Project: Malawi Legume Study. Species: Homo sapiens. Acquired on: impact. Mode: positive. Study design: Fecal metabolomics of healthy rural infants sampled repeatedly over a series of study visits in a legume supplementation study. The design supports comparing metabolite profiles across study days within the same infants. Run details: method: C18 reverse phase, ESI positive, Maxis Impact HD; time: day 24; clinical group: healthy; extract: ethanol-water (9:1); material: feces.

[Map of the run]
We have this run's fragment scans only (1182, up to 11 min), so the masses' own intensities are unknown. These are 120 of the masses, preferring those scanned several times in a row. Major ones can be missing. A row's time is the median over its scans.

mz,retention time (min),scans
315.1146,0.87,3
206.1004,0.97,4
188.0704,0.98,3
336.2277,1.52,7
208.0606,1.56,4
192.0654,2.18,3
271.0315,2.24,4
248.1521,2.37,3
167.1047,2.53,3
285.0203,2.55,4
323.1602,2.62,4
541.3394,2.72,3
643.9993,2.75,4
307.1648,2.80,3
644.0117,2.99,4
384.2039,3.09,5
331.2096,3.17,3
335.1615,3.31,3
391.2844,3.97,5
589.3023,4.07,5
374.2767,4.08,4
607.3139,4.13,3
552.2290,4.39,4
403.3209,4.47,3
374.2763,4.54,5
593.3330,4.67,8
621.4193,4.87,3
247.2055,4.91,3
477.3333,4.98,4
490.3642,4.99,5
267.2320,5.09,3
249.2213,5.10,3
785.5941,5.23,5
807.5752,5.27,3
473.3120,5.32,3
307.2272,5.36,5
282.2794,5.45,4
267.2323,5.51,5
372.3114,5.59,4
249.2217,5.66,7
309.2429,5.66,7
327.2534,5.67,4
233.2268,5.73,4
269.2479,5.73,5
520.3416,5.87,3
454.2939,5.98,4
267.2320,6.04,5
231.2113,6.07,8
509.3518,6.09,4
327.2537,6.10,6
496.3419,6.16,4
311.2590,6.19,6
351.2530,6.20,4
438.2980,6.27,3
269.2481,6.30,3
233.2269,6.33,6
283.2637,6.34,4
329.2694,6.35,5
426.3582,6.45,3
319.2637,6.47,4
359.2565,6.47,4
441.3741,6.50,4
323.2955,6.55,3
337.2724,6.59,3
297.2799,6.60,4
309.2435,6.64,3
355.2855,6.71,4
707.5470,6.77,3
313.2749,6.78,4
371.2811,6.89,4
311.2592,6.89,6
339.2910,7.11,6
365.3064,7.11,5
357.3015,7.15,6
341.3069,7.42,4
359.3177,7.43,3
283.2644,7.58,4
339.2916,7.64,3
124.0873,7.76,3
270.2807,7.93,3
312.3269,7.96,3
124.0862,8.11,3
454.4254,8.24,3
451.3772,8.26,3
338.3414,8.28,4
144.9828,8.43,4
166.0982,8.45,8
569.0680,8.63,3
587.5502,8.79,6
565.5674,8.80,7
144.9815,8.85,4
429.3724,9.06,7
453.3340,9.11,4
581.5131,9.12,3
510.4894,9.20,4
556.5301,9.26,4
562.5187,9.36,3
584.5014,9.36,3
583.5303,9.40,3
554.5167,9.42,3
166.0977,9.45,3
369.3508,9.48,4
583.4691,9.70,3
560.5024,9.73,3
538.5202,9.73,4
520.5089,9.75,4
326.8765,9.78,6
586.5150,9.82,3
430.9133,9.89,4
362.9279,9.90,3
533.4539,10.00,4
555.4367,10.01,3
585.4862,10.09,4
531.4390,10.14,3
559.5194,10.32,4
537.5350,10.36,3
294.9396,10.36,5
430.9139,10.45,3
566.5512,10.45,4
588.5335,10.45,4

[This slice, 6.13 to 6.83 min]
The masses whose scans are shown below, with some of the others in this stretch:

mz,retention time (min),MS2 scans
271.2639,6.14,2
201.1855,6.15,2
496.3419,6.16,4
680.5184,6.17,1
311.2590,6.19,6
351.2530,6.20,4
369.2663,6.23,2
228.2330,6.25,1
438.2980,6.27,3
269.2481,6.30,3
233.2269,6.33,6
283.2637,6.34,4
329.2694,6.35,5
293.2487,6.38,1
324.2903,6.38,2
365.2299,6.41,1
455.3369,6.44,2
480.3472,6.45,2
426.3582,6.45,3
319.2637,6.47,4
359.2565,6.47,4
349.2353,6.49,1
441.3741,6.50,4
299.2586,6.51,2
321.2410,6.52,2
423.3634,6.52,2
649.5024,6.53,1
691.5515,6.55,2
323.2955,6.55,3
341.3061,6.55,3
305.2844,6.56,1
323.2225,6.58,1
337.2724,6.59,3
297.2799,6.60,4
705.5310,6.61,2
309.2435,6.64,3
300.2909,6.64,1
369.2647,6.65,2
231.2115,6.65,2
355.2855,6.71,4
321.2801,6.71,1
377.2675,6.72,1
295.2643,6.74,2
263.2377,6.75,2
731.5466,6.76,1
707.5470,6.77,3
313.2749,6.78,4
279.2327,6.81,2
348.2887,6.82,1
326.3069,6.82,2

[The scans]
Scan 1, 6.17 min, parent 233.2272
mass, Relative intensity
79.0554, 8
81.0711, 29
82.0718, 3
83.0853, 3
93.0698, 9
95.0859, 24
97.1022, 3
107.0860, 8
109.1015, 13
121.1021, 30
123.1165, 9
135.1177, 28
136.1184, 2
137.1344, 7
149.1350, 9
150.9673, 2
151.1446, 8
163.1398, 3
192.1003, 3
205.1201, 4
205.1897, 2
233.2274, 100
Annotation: The ion is C17H29+. (p = 1.00).
Candidates for C17H30O [M+H-H2O]+, with the chance of each: heptadeca-7,9,12-trien-6-ol, CCCCC=CCC=CC=CC(O)CCCCC 11%; C=CCCCCCC(O)C=CC=CCCCCC (in silico) 4%; none of these 85%
Fragment ions: m/z 233.2274 C17H29+ (precursor); m/z 135.1177 C10H15+ loss of C7H14; m/z 123.1165 C9H15+; m/z 121.1021 C9H13+; m/z 109.1015 C8H13+; m/z 107.0860 C8H11+; m/z 97.1022 C7H13+; m/z 95.0859 C7H11+; m/z 93.0698 C7H9+; m/z 83.0853 C6H11+; m/z 81.0711 C6H9+; m/z 79.0554 C6H7+

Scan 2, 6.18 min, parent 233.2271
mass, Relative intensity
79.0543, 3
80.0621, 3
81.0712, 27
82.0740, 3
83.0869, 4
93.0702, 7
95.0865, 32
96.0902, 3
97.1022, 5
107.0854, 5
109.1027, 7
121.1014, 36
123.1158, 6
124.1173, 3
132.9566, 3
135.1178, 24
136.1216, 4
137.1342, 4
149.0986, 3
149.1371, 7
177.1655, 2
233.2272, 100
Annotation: The ion is C17H29+. (p = 1.00).
Fragment ions: m/z 233.2272 C17H29+ (precursor); m/z 177.1655 C13H21+ loss of C4H8; m/z 137.1342 C10H17+ loss of C7H12; m/z 135.1178 C10H15+ loss of C7H14; m/z 121.1014 C9H13+; m/z 109.1027 C8H13+; m/z 107.0854 C8H11+; m/z 97.1022 C7H13+; m/z 95.0865 C7H11+; m/z 93.0702 C7H9+; m/z 83.0869 C6H11+; m/z 81.0712 C6H9+; m/z 79.0543 C6H7+

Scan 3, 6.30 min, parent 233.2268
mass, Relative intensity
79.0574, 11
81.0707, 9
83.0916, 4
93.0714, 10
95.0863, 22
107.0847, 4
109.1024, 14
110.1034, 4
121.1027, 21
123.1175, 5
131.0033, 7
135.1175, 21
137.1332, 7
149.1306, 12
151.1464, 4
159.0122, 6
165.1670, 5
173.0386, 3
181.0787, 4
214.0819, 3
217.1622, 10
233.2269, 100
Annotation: The ion is C17H29+.

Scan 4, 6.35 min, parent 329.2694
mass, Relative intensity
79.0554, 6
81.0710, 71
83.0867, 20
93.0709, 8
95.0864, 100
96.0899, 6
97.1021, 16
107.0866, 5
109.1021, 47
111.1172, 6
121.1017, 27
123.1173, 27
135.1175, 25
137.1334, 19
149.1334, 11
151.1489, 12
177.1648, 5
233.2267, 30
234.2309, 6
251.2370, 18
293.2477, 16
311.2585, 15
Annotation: Tentatively Avocadene 1-acetate, C=CCCCCCCCCCCCC(O)CC(O)COC(C)=O or a related isomer (C19H36O4, [M+H]+). (p = 0.67). Class: Fatty Acyls.
Fragment ions: m/z 311.2585 C19H35O3+ loss of H2O; m/z 293.2477 C19H33O2+ loss of 2 H2O; m/z 251.2370 C17H31O+ loss of C2H6O3; m/z 233.2267 C17H29+; m/z 177.1648 C13H21+; m/z 151.1489 C11H19+; m/z 149.1334 C11H17+; m/z 137.1334 C10H17+; m/z 135.1175 C10H15+; m/z 123.1173 C9H15+; m/z 121.1017 C9H13+; m/z 111.1172 C8H15+; m/z 109.1021 C8H13+; m/z 107.0866 C8H11+; m/z 97.1021 C7H13+; m/z 95.0864 C7H11+; m/z 93.0709 C7H9+; m/z 83.0867 C6H11+; m/z 81.0710 C6H9+; m/z 79.0554 C6H7+

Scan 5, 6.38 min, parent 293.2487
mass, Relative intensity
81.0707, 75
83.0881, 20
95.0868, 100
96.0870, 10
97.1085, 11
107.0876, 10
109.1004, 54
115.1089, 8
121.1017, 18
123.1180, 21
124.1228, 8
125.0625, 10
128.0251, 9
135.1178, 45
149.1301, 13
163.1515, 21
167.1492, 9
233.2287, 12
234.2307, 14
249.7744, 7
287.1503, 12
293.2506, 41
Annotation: Elutes with scan 4, and the two masses fit one molecule, C19H36O4, as [M+H]+ there and [M+H-2H2O]+ here. So this ion is probably C19H33O2+.
Fragment ions: m/z 293.2506 C19H33O2+ (precursor); m/z 233.2287 C17H29+ loss of C2H4O2; m/z 135.1178 C10H15+; m/z 123.1180 C9H15+; m/z 121.1017 C9H13+; m/z 109.1004 C8H13+; m/z 95.0868 C7H11+; m/z 81.0707 C6H9+

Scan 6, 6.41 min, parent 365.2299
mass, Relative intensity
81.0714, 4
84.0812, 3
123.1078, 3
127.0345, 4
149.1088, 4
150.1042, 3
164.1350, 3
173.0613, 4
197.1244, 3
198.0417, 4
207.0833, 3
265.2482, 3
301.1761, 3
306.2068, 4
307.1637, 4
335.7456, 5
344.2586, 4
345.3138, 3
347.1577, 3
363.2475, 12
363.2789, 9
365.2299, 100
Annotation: By mass alone: 84.0812 C5H10N+, 81.0714 C6H9+.

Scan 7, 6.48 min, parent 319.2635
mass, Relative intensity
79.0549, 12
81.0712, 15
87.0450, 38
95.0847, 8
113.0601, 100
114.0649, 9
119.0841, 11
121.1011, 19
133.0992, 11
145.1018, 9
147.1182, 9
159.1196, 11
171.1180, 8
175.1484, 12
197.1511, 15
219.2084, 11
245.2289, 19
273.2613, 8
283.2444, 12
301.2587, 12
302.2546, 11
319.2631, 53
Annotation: The ion is C21H35O2+. (p = 1.00).
Fragment ions: m/z 319.2631 C21H35O2+ (precursor); m/z 283.2444 C21H31+ loss of 2 H2O; m/z 245.2289 C18H29+ loss of C3H6O2; m/z 175.1484 C13H19+; m/z 171.1180 C13H15+; m/z 147.1182 C11H15+; m/z 145.1018 C11H13+; m/z 121.1011 C9H13+; m/z 113.0601 C6H9O2+; m/z 95.0847 C7H11+; m/z 87.0450 C4H7O2+; m/z 81.0712 C6H9+; m/z 79.0549 C6H7+

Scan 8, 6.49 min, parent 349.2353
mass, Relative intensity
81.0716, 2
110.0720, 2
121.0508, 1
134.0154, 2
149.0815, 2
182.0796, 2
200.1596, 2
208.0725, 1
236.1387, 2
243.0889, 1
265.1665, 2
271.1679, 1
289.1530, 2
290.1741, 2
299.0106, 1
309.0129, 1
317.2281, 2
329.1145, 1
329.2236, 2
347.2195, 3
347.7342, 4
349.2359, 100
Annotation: Tentative composition C19H34NaO4+. Another ion of the same compound would help confirm this.

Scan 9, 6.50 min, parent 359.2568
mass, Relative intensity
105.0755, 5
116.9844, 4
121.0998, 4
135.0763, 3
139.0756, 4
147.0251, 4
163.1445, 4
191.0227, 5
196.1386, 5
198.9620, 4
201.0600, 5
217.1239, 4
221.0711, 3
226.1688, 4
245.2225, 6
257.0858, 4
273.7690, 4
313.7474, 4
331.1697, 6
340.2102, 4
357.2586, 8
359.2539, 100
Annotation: Tentative composition C21H36NaO3+. Another ion of the same compound would help confirm this.

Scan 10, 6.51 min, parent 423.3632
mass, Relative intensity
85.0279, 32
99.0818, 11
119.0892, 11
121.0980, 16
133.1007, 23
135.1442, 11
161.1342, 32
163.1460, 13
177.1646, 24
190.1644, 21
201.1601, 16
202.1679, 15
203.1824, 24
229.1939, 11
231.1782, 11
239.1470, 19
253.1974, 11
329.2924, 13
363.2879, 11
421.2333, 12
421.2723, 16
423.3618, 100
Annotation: Tentative composition C30H47O+. Some main peaks are unassigned, so the spectrum may be mixed.

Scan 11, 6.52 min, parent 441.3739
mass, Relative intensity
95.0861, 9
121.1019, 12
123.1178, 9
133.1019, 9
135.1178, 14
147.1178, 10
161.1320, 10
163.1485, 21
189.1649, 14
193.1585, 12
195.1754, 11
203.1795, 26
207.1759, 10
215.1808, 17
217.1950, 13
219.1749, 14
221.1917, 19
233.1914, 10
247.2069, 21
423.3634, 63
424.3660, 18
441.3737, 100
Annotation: The ion is C30H49O2+. (p = 1.00). Class: Prenol lipids.
Fragment ions: m/z 441.3737 C30H49O2+ (precursor); m/z 423.3634 C30H47O+ loss of H2O; m/z 247.2069 C17H27O+; m/z 233.1914 C16H25O+; m/z 221.1917 C15H25O+; m/z 219.1749 C15H23O+; m/z 217.1950 C16H25+; m/z 215.1808 C16H23+; m/z 207.1759 C14H23O+; m/z 203.1795 C15H23+; m/z 195.1754 C13H23O+; m/z 193.1585 C13H21O+; m/z 189.1649 C14H21+; m/z 163.1485 C12H19+; m/z 161.1320 C12H17+; m/z 147.1178 C11H15+; m/z 135.1178 C10H15+; m/z 133.1019 C10H13+; m/z 123.1178 C9H15+; m/z 121.1019 C9H13+; m/z 95.0861 C7H11+

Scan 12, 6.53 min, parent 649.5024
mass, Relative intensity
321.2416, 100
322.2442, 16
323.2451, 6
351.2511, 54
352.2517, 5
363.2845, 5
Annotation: Candidate ion formulas, none certain: C34H69N2O9+, score 0.09.

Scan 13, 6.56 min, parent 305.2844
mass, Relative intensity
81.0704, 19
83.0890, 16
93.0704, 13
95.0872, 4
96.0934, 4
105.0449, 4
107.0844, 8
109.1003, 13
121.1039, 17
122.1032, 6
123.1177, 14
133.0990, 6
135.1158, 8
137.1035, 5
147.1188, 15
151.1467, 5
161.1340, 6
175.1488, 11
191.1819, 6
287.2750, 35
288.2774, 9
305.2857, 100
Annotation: The ion is C21H37O+.

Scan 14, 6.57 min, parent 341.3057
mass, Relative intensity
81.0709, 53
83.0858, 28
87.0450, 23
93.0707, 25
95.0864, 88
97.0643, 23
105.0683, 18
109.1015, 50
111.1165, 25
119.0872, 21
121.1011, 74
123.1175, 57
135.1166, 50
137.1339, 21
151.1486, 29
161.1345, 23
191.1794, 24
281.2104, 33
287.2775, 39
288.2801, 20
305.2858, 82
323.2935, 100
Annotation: The ion is C21H41O3+. (p = 1.00).
Fragment ions: m/z 323.2935 C21H39O2+ loss of H2O; m/z 305.2858 C21H37O+ loss of 2 H2O; m/z 288.2801 C21H36+•; m/z 151.1486 C11H19+; m/z 137.1339 C10H17+; m/z 135.1166 C10H15+; m/z 123.1175 C9H15+; m/z 121.1011 C9H13+; m/z 111.1165 C8H15+; m/z 109.1015 C8H13+; m/z 97.0643 C6H9O+; m/z 95.0864 C7H11+; m/z 93.0707 C7H9+; m/z 87.0450 C4H7O2+; m/z 83.0858 C6H11+; m/z 81.0709 C6H9+

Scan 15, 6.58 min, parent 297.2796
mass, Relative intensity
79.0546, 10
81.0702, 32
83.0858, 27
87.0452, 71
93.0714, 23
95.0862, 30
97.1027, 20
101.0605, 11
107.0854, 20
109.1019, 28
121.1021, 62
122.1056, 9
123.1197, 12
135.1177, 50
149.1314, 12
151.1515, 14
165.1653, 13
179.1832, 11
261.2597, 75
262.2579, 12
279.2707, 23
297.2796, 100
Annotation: The ion is C19H37O2+. (p = 1.00).
Fragment ions: m/z 297.2796 C19H37O2+ (precursor); m/z 279.2707 C19H35O+ loss of H2O; m/z 261.2597 C19H33+ loss of 2 H2O; m/z 165.1653 C12H21+; m/z 135.1177 C10H15+; m/z 121.1021 C9H13+; m/z 109.1019 C8H13+; m/z 107.0854 C8H11+; m/z 101.0605 C5H9O2+; m/z 97.1027 C7H13+; m/z 95.0862 C7H11+; m/z 93.0714 C7H9+; m/z 87.0452 C4H7O2+; m/z 83.0858 C6H11+; m/z 81.0702 C6H9+; m/z 79.0546 C6H7+

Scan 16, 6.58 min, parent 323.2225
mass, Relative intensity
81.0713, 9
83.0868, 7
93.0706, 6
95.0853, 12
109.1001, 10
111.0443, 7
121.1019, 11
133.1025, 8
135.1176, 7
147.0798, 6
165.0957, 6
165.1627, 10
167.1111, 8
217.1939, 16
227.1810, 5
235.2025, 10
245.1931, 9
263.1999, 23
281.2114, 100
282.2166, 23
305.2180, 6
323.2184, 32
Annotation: Tentative composition C19H31O4+. (p = 0.90).
Fragment ions: m/z 281.2114 C17H29O3+ loss of C2H2O; m/z 263.1999 C17H27O2+ loss of C2H4O2; m/z 227.1810 C17H23+; m/z 147.0798 C10H11O+; m/z 135.1176 C10H15+; m/z 133.1025 C10H13+; m/z 121.1019 C9H13+; m/z 111.0443 C6H7O2+; m/z 95.0853 C7H11+; m/z 93.0706 C7H9+; m/z 83.0868 C6H11+; m/z 81.0713 C6H9+

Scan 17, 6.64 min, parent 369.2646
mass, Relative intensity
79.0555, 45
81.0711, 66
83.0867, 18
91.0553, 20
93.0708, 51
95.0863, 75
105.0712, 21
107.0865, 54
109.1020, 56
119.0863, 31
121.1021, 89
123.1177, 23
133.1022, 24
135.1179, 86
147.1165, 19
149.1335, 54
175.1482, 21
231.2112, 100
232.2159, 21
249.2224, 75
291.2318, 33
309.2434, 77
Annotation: Ion C21H37O5+, likely [M+H]+ of C21H36O5; structure open. (p = 0.77).
Candidates for C21H36O5 [M+H]+, with the chance of each: 1,4r-diacetoxy-2r-hydroxy-n-heptadec-16-yne, C#CCCCCCCCCCCCC(CC(O)COC(C)=O)OC(C)=O 14%; none of these 86%
Fragment ions: m/z 309.2434 C19H33O3+ loss of C2H4O2; m/z 291.2318 C19H31O2+ loss of C2H6O3; m/z 249.2224 C17H29O+; m/z 231.2112 C17H27+; m/z 175.1482 C13H19+; m/z 149.1335 C11H17+; m/z 147.1165 C11H15+; m/z 135.1179 C10H15+; m/z 133.1022 C10H13+; m/z 123.1177 C9H15+; m/z 121.1021 C9H13+; m/z 119.0863 C9H11+; m/z 109.1020 C8H13+; m/z 107.0865 C8H11+; m/z 105.0712 C8H9+; m/z 95.0863 C7H11+; m/z 93.0708 C7H9+; m/z 91.0553 C7H7+; m/z 83.0867 C6H11+; m/z 81.0711 C6H9+; m/z 79.0555 C6H7+

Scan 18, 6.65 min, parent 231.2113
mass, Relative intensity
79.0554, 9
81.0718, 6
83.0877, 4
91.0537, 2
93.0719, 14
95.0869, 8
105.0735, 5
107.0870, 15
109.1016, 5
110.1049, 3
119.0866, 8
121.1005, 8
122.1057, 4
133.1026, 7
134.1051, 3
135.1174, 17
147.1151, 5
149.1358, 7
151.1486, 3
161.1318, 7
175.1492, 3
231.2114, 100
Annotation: The ion is C17H27+. (p = 1.00).
Candidates for C17H28O [M+H-H2O]+, with the chance of each: OC1(C2CCC3CCCCC3C2)C2CCCCC21 5%; 8-(cyclohepten-1-yl)spiro[4.5]decan-8-ol, OC1(C2=CCCCCC2)CCC2(CCCC2)CC1 5%; di(cycloocten-1-yl)methanol, OC(C1=CCCCCCC1)C1=CCCCCCC1 4%; none of these 86%
Fragment ions: m/z 231.2114 C17H27+ (precursor); m/z 175.1492 C13H19+ loss of C4H8; m/z 151.1486 C11H19+ loss of C6H8; m/z 135.1174 C10H15+ loss of C7H12; m/z 133.1026 C10H13+ loss of C7H14; m/z 121.1005 C9H13+; m/z 119.0866 C9H11+; m/z 109.1016 C8H13+; m/z 107.0870 C8H11+; m/z 95.0869 C7H11+; m/z 91.0537 C7H7+; m/z 79.0554 C6H7+

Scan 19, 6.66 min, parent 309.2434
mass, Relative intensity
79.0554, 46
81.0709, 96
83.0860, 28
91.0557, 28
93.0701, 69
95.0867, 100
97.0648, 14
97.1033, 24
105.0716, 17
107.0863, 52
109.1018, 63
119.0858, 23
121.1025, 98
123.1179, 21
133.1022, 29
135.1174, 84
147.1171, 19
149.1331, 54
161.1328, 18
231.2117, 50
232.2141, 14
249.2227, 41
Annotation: The ion is C19H33O3+. (p = 1.00).
Fragment ions: m/z 249.2227 C17H29O+ loss of C2H4O2; m/z 231.2117 C17H27+ loss of C2H6O3; m/z 161.1328 C12H17+; m/z 149.1331 C11H17+; m/z 147.1171 C11H15+; m/z 135.1174 C10H15+; m/z 133.1022 C10H13+; m/z 123.1179 C9H15+; m/z 121.1025 C9H13+; m/z 119.0858 C9H11+; m/z 109.1018 C8H13+; m/z 107.0863 C8H11+; m/z 97.0648 C6H9O+; m/z 95.0867 C7H11+; m/z 93.0701 C7H9+; m/z 91.0557 C7H7+; m/z 83.0860 C6H11+; m/z 81.0709 C6H9+; m/z 79.0554 C6H7+

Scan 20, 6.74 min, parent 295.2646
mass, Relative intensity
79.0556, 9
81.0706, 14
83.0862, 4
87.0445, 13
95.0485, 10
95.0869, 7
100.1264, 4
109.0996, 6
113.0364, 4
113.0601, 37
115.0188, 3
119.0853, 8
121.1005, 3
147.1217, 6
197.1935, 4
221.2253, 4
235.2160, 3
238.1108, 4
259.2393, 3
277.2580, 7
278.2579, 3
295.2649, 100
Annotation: The ion is C19H35O2+. (p = 0.99).
Candidates for C19H34O2 [M+H]+, with the chance of each: butan-2-yl (2E,4E)-3,7,11-trimethyldodeca-2,4-dienoate, CCC(C)OC(=O)C=C(C)C=CCC(C)CCCC(C)C 7%; 2-methylpropyl (2E,4E)-3,7,11-trimethyldodeca-2,4-dienoate, CC(C=CCC(C)CCCC(C)C)=CC(=O)OCC(C)C 4%; propan-2-yl 3,8,12-trimethyltrideca-2,4-dienoate, CC(C=CCCC(C)CCCC(C)C)=CC(=O)OC(C)C 4%; none of these 85%
Fragment ions: m/z 295.2649 C19H35O2+ (precursor); m/z 121.1005 C9H13+; m/z 119.0853 C9H11+; m/z 113.0601 C6H9O2+; m/z 95.0869 C7H11+; m/z 95.0485 C6H7O+; m/z 87.0445 C4H7O2+; m/z 83.0862 C6H11+; m/z 81.0706 C6H9+; m/z 79.0556 C6H7+

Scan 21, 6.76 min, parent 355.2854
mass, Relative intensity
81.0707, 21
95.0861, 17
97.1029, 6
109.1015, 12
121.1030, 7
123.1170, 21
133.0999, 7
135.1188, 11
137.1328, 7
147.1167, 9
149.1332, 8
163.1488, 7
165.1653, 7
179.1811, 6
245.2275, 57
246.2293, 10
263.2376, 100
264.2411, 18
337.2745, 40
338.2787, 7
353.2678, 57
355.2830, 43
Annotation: Level 3: C21H38O4 | [M+H]+ | MG 18:2 or isomer. Belongs to monoacylglycerol.
Fragment ions: m/z 355.2830 C21H39O4+ (precursor); m/z 337.2745 C21H37O3+ loss of H2O; m/z 263.2376 C18H31O+ loss of C3H8O3; m/z 245.2275 C18H29+; m/z 179.1811 C13H23+; m/z 165.1653 C12H21+; m/z 163.1488 C12H19+; m/z 149.1332 C11H17+; m/z 147.1167 C11H15+; m/z 137.1328 C10H17+; m/z 123.1170 C9H15+; m/z 109.1015 C8H13+; m/z 95.0861 C7H11+; m/z 81.0707 C6H9+

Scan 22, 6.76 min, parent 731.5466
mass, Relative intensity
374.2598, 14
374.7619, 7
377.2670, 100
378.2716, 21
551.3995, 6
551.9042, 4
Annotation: Appears at about the same time as scan 21, and the two masses fit one molecule, C21H38O4, as [M+H]+ there and [2M+Na]+ here. That would make the ion C42H76NaO8+.
Fragment ions: m/z 551.3995 C32H55O7+; m/z 377.2670 C21H38NaO4+

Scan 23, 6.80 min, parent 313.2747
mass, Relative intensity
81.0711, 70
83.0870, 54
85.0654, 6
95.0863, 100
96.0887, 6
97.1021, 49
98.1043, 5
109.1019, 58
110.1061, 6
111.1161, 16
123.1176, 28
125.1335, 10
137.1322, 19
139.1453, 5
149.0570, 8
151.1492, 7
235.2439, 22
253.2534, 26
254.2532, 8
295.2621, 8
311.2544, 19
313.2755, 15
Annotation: The ion is C19H37O3+. (p = 1.00). Class: Fatty Acyls.
Fragment ions: m/z 313.2755 C19H37O3+ (precursor); m/z 295.2621 C19H35O2+ loss of H2O; m/z 253.2534 C17H33O+ loss of C2H4O2; m/z 235.2439 C17H31+ loss of C2H6O3; m/z 151.1492 C11H19+; m/z 137.1322 C10H17+; m/z 125.1335 C9H17+; m/z 123.1176 C9H15+; m/z 111.1161 C8H15+; m/z 109.1019 C8H13+; m/z 97.1021 C7H13+; m/z 95.0863 C7H11+; m/z 85.0654 C5H9O+; m/z 83.0870 C6H11+; m/z 81.0711 C6H9+

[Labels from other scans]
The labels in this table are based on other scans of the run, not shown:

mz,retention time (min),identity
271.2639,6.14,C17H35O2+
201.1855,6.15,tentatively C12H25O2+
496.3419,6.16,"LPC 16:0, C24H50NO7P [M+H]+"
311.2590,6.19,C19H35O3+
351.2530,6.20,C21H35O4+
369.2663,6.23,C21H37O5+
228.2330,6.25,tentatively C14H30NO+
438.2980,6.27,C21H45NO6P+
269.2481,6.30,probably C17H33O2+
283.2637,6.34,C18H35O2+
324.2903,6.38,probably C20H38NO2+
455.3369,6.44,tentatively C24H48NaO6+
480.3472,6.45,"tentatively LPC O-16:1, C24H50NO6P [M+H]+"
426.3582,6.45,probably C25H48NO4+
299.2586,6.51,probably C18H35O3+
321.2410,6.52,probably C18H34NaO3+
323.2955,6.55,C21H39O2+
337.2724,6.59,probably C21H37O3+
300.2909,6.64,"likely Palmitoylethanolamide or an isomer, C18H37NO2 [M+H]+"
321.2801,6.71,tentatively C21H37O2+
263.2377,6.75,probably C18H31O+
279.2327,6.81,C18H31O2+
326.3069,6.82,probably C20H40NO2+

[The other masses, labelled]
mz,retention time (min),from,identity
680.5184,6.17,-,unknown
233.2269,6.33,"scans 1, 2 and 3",C17H29+
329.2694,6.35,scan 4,"tentatively Avocadene 1-acetate or an isomer, C19H36O4 [M+H]+"
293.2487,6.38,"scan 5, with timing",probably [M+H-2H2O]+ of the molecule that gives 329.2694 (tentatively Avocadene 1-acetate or an isomer)
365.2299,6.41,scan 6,unknown
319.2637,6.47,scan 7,C21H35O2+
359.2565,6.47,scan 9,tentatively C21H36NaO3+
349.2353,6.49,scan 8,tentatively C19H34NaO4+
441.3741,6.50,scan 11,C30H49O2+
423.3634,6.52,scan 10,tentatively C30H47O+ (the spectrum may be mixed)
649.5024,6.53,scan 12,unknown
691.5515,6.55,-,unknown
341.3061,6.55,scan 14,C21H41O3+
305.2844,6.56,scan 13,probably C21H37O+
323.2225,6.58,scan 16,tentatively C19H31O4+
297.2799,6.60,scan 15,C19H37O2+
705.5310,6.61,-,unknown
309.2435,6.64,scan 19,C19H33O3+
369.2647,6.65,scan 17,probably C21H36O5 [M+H]+
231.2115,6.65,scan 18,C17H27+
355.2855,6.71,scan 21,"tentatively MG 18:2 or an isomer, C21H38O4 [M+H]+"
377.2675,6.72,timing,probably [M+Na]+ of the molecule that gives 355.2855 (tentatively MG 18:2 or an isomer)
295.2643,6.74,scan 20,C19H35O2+
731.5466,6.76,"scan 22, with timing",probably [2M+Na]+ of the molecule that gives 355.2855 (tentatively MG 18:2 or an isomer)
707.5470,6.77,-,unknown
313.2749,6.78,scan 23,C19H37O3+
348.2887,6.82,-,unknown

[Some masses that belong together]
- At 6.35 min, 2 masses probably come from one molecule, tentatively Avocadene 1-acetate or an isomer (C19H36O4): 329.2694 [M+H]+ and 293.2487 [M+H-2H2O]+.
- At 6.71 min, 3 masses probably come from one molecule, tentatively MG 18:2 or an isomer (C21H38O4): 355.2855 [M+H]+, 377.2675 [M+Na]+ and 731.5466 [2M+Na]+.